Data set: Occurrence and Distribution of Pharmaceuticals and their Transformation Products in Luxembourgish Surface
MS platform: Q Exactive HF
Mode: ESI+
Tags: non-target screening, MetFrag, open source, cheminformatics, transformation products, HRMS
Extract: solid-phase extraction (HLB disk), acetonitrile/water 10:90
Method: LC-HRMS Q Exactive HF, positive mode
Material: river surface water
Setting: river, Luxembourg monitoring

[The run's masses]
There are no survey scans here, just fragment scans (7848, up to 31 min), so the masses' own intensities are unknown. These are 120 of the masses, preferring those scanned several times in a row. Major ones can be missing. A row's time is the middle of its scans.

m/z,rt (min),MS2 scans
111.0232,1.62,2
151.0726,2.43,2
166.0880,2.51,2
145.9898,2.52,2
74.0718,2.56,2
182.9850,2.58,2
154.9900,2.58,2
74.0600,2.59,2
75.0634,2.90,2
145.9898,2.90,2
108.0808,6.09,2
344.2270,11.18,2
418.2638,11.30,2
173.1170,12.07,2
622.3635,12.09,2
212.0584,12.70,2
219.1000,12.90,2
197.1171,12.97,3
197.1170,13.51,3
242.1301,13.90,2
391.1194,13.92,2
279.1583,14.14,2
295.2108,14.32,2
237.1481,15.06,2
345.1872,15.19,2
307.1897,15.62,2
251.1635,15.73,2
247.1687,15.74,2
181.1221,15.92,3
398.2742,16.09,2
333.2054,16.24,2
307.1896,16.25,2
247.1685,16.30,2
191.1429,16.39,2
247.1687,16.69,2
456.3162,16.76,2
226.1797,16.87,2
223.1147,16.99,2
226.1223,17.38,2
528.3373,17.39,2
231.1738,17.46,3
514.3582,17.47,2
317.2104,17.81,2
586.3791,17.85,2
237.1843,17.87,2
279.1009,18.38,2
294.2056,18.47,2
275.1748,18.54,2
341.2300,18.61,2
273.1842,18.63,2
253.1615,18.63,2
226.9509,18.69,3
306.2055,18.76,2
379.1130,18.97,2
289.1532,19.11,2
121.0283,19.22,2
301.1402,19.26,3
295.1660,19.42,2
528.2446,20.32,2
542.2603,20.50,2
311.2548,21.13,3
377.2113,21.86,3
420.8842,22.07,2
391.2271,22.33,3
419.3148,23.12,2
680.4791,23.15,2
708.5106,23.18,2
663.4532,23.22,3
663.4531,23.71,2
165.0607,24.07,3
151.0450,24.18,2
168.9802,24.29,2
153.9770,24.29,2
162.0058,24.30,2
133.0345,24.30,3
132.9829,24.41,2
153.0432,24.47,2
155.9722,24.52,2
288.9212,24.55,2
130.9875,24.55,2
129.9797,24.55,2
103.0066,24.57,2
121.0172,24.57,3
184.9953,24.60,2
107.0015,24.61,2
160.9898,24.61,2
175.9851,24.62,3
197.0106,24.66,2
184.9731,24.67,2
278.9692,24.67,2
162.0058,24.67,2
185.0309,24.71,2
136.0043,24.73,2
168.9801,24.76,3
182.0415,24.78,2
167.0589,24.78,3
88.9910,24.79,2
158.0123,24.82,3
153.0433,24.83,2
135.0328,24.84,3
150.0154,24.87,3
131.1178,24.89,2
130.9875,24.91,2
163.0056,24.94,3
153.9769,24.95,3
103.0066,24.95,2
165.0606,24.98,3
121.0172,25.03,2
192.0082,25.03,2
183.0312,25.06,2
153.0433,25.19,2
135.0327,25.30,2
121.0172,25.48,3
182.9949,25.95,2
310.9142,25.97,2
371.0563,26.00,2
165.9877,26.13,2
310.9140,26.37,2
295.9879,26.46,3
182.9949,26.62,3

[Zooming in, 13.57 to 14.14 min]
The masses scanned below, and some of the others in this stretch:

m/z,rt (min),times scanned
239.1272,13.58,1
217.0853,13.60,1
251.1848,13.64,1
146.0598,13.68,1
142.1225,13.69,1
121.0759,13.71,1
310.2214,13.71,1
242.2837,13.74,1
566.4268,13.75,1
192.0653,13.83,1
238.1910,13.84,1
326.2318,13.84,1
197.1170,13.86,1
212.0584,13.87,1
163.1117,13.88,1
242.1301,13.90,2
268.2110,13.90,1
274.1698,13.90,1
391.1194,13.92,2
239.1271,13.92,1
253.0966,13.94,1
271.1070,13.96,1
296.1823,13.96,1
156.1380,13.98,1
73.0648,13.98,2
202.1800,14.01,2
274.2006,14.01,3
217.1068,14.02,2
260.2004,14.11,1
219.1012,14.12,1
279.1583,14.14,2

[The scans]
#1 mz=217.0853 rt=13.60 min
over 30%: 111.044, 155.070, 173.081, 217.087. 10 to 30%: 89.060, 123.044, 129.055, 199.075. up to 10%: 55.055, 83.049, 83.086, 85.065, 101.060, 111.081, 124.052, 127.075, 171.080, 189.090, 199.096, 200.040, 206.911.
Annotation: Ion C13H13O3+, likely [M+H]+ of C13H12O3; structure open.

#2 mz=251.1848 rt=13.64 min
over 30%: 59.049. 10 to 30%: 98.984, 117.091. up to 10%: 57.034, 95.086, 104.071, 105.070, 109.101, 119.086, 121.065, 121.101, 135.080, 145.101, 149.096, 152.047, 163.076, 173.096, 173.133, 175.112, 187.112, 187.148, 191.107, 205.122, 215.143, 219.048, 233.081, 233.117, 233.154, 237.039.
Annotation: Ion C12H27O5+, likely [M+H]+ of C12H26O5; structure open. Confidence 0.91. Class: Organooxygen compounds.
Ranked candidates for C12H26O5 [M+H]+:
Tetrapropylene glycol, CC(O)COC(C)COC(C)COC(C)CO 48%
CC(O)COCC(C)OC(C)COCC(C)O 5%
1-[2-[2-(2-hydroxypropoxy)propoxy]propoxy]propan-2-ol, CC(O)COCC(C)OCC(C)OCC(C)O 4%
CC(O)COC(C)COCC(C)OCC(C)O 4%
something else 39%
Annotated peaks:
117.091: C6H13O2+
59.049: C3H7O+
57.034: C3H5O+

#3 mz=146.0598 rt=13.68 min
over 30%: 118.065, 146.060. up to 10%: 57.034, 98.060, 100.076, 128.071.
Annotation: Composition C9H8NO+; not identified further. Confidence 0.99.
Annotated peaks:
146.060: precursor
118.065: C8H8N+ (loss of CO)

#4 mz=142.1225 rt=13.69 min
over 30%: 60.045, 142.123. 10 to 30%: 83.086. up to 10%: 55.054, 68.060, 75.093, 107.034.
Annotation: Ion C8H16NO+, likely [M+H]+ of C8H15NO; structure open. Confidence 0.91.
Ranked candidates for C8H15NO [M+H]+:
N-Cyclohexylacetamide, CC(=O)NC1CCCCC1 47%
something else 53%
Annotated peaks:
142.123: precursor
83.086: C6H11+ (loss of C2H5NO)
60.045: C2H6NO+ (loss of C6H10)
55.054: C4H7+ (loss of C4H9NO)

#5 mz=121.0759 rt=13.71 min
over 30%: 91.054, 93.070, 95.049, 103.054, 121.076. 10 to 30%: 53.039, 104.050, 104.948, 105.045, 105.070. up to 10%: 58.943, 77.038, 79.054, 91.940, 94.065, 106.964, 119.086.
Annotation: Ion C7H9N2+, likely [M+H]+ of C7H8N2; structure open.

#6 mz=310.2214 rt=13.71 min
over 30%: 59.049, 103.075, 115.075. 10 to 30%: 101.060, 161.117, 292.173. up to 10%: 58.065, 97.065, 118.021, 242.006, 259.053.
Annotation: Ion C14H32NO6+, likely [M+NH4]+ of C14H28O6; structure open. Confidence 0.95. Class: Organooxygen compounds.
Annotated peaks:
161.117: C8H17O3+
115.075: C6H11O2+
103.075: C5H11O2+
101.060: C5H9O2+
97.065: C6H9O+
59.049: C3H7O+

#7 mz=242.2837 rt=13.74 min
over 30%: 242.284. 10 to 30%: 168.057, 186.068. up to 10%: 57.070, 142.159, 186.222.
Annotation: Low-mass fragments fit 142.159 C9H20N+, 57.070 C4H9+.

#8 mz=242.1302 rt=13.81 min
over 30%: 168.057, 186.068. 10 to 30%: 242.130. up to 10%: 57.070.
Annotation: C13H20ClNO, seen as [M+H]+; assigned to threo-Dihydrobupropion, CC(NC(C)(C)C)C(O)c1cccc(Cl)c1. Confidence 0.97. Class: Benzene and substituted derivatives.
Ranked candidates for C13H20ClNO [M+H]+:
threo-Dihydrobupropion, CC(NC(C)(C)C)C(O)c1cccc(Cl)c1 97%
something else 3%
Annotated peaks:
242.130: precursor
186.068: C9H13ClNO+ (*NC(C)C(O)c1cccc(Cl)c1)
168.057: C9H11ClN+ (loss of C4H10O)
57.070: C4H9+ (*C(C)(C)C)

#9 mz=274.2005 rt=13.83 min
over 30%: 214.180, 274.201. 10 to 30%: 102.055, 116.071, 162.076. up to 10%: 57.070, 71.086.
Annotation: Ion C14H28NO4+, likely [M+H]+ of C14H27NO4; structure open. Confidence 0.98. Class: Carboxylic acids and derivatives.
Ranked candidates for C14H27NO4 [M+H]+:
3-[2-carboxyethyl(octyl)amino]propanoic acid, CCCCCCCCN(CCC(=O)O)CCC(=O)O 36%
3-[2-carboxyethyl(2-ethylhexyl)amino]propanoic acid, CCCCC(CC)CN(CCC(=O)O)CCC(=O)O 18%
something else 46%
Annotated peaks:
274.201: precursor
214.180: C12H24NO2+ (loss of C2H4O2)
162.076: C6H12NO4+
116.071: C5H10NO2+
102.055: C4H8NO2+
71.086: C5H11+
57.070: C4H9+

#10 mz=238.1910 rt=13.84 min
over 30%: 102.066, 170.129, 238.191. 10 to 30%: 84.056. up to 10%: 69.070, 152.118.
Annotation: Ion C13H24N3O+, likely [M+H]+ of C13H23N3O; structure open. Confidence 0.95.
Annotated peaks:
238.191: precursor
170.129: C8H16N3O+ (loss of C5H8)
152.118: C8H14N3+ (loss of C5H10O)
102.066: C3H8N3O+
84.056: C3H6N3+
69.070: C5H9+

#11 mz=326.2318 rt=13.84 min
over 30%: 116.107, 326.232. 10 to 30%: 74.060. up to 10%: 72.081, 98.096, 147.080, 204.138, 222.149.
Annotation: [M+H]+, C18H31NO4, CC(C)NCC(O)COc1ccc(COCCOC(C)C)cc1, Bisoprolol [level 2]. (Benzene and substituted derivatives).
Annotated peaks:
326.232: precursor
222.149: C13H20NO2+ (*Cc1ccc(OCC(O)CNC(C)C)cc1)
147.080: C10H11O+
116.107: C6H14NO+ (*CC(O)CNC(C)C)
98.096: C6H12N+
74.060: C3H8NO+
72.081: C4H10N+ (*CNC(C)C)

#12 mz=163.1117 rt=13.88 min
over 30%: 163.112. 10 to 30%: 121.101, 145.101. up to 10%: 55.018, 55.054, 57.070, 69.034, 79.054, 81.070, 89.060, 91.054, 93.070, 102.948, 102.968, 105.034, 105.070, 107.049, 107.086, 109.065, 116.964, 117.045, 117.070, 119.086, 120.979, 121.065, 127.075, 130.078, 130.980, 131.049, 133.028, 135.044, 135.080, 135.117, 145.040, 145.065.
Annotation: Composition C11H15O+; not identified further. Confidence 1.00.
Annotated peaks:
163.112: precursor
145.101: C11H13+ (loss of H2O)
135.117: C10H15+ (loss of CO)
135.080: C9H11O+ (loss of C2H4)
121.101: C9H13+ (loss of C2H2O)
121.065: C8H9O+ (loss of C3H6)
119.086: C9H11+ (loss of C2H4O)
117.070: C9H9+ (loss of C2H6O)
109.065: C7H9O+ (loss of C4H6)
107.086: C8H11+ (loss of C3H4O)
105.070: C8H9+ (loss of C3H6O)
93.070: C7H9+ (loss of C4H6O)
81.070: C6H9+ (loss of C5H6O)
79.054: C6H7+ (loss of C5H8O)

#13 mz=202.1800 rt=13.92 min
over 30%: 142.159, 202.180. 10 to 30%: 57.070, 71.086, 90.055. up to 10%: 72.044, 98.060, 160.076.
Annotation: Ion C11H24NO2+, likely [M+H]+ of C11H23NO2; structure open. Confidence 0.99. Class: Carboxylic acids and derivatives.
Annotated peaks:
202.180: precursor
142.159: C9H20N+ (loss of C2H4O2)
90.055: C3H8NO2+
72.044: C3H6NO+
71.086: C5H11+
57.070: C4H9+

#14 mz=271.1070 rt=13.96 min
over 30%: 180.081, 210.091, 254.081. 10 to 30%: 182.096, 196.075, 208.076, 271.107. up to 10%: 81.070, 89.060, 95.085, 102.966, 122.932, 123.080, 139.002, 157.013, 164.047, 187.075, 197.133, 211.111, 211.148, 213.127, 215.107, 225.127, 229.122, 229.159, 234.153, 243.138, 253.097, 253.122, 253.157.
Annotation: Level 3: C15H14N2O3 | [M+H]+ | 10,11-Dihydro-10,11-dihydroxycarbamazepine or isomer | NC(=O)N1c2ccccc2C(O)C(O)c2ccccc21. Belongs to Benzazepines.
Annotated peaks:
271.107: precursor
254.081: C15H12NO3+ (loss of NH3)
253.097: C15H13N2O2+ (loss of H2O)
210.091: C14H12NO+ (loss of CH3NO2)
208.076: C14H10NO+ (loss of CH5NO2)
182.096: C13H12N+ (loss of C2H3NO3)
180.081: C13H10N+ (loss of C2H5NO3)

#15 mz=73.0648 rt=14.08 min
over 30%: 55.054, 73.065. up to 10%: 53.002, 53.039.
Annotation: Ion C4H9O+, likely [M+H]+ of C4H8O; structure open. Confidence 0.95. Class: Organooxygen compounds.
Ranked candidates for C4H8O [M+H]+:
Butanone, CCC(C)=O 47%
2-methylpropanal, CC(C)C=O 11%
something else 42%
Annotated peaks:
73.065: precursor
55.054: C4H7+ (loss of H2O)

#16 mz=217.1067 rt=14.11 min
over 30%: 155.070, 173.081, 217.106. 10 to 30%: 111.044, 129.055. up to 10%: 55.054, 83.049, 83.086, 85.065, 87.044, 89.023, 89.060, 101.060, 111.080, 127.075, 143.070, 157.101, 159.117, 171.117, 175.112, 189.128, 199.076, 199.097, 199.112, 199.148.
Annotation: Tentatively Lactone G (AA-DEG), O=C1CCCCC(=O)OCCOCCO1 or a related isomer (C10H16O5, [M+H]+). Confidence 0.61.
Ranked candidates for C10H16O5 [M+H]+:
Lactone G (AA-DEG), O=C1CCCCC(=O)OCCOCCO1 47%
something else 53%
Annotated peaks:
217.106: precursor
199.097: C10H15O4+ (loss of H2O)
173.081: C8H13O4+ (loss of C2H4O)
155.070: C8H11O3+ (loss of C2H6O2)
129.055: C6H9O3+ (loss of C4H8O2)
111.044: C6H7O2+
101.060: C5H9O2+
89.060: C4H9O2+
85.065: C5H9O+
83.049: C5H7O+

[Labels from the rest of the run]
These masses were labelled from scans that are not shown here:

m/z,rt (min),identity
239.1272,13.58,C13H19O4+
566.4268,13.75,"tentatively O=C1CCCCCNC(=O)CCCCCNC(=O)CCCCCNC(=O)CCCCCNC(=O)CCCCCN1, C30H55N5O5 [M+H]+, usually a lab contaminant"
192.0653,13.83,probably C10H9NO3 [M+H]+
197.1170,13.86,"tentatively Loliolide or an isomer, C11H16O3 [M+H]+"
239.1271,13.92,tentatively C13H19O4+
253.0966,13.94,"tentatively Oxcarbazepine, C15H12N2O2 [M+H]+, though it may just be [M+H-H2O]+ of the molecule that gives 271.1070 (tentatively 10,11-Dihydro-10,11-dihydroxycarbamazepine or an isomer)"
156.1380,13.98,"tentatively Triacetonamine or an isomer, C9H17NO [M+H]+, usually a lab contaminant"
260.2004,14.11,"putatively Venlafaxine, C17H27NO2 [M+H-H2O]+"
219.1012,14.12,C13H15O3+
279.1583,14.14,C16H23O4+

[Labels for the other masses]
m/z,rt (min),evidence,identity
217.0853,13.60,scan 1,probably C13H12O3 [M+H]+
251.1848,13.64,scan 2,probably C12H26O5 [M+H]+
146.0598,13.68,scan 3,C9H8NO+
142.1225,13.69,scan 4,probably C8H15NO [M+H]+
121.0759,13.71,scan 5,probably C7H8N2 [M+H]+
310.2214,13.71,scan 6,probably C14H28O6 [M+NH4]+
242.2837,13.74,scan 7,unknown
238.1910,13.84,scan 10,probably C13H23N3O [M+H]+
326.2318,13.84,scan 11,"putatively Bisoprolol, C18H31NO4 [M+H]+"
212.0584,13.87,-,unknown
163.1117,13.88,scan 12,C11H15O+
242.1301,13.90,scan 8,"threo-Dihydrobupropion, C13H20ClNO [M+H]+"
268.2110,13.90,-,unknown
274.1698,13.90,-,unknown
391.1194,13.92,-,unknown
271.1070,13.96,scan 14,"tentatively 10,11-Dihydro-10,11-dihydroxycarbamazepine or an isomer, C15H14N2O3 [M+H]+"
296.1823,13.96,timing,probably [M+Na]+ of the molecule that gives 274.2006 (C14H27NO4)
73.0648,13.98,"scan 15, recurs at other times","probably C4H8O [M+H]+ (perhaps background, or a peak's tail)"
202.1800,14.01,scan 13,probably C11H23NO2 [M+H]+
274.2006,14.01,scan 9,probably C14H27NO4 [M+H]+
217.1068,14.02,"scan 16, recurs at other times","tentatively Lactone G (AA-DEG) or an isomer, C10H16O5 [M+H]+, usually a lab contaminant (perhaps background, or a peak's tail)"

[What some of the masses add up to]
- At 14.01 min, 2 masses probably come from one molecule, C14H27NO4: 274.2006 [M+H]+ and 296.1823 [M+Na]+.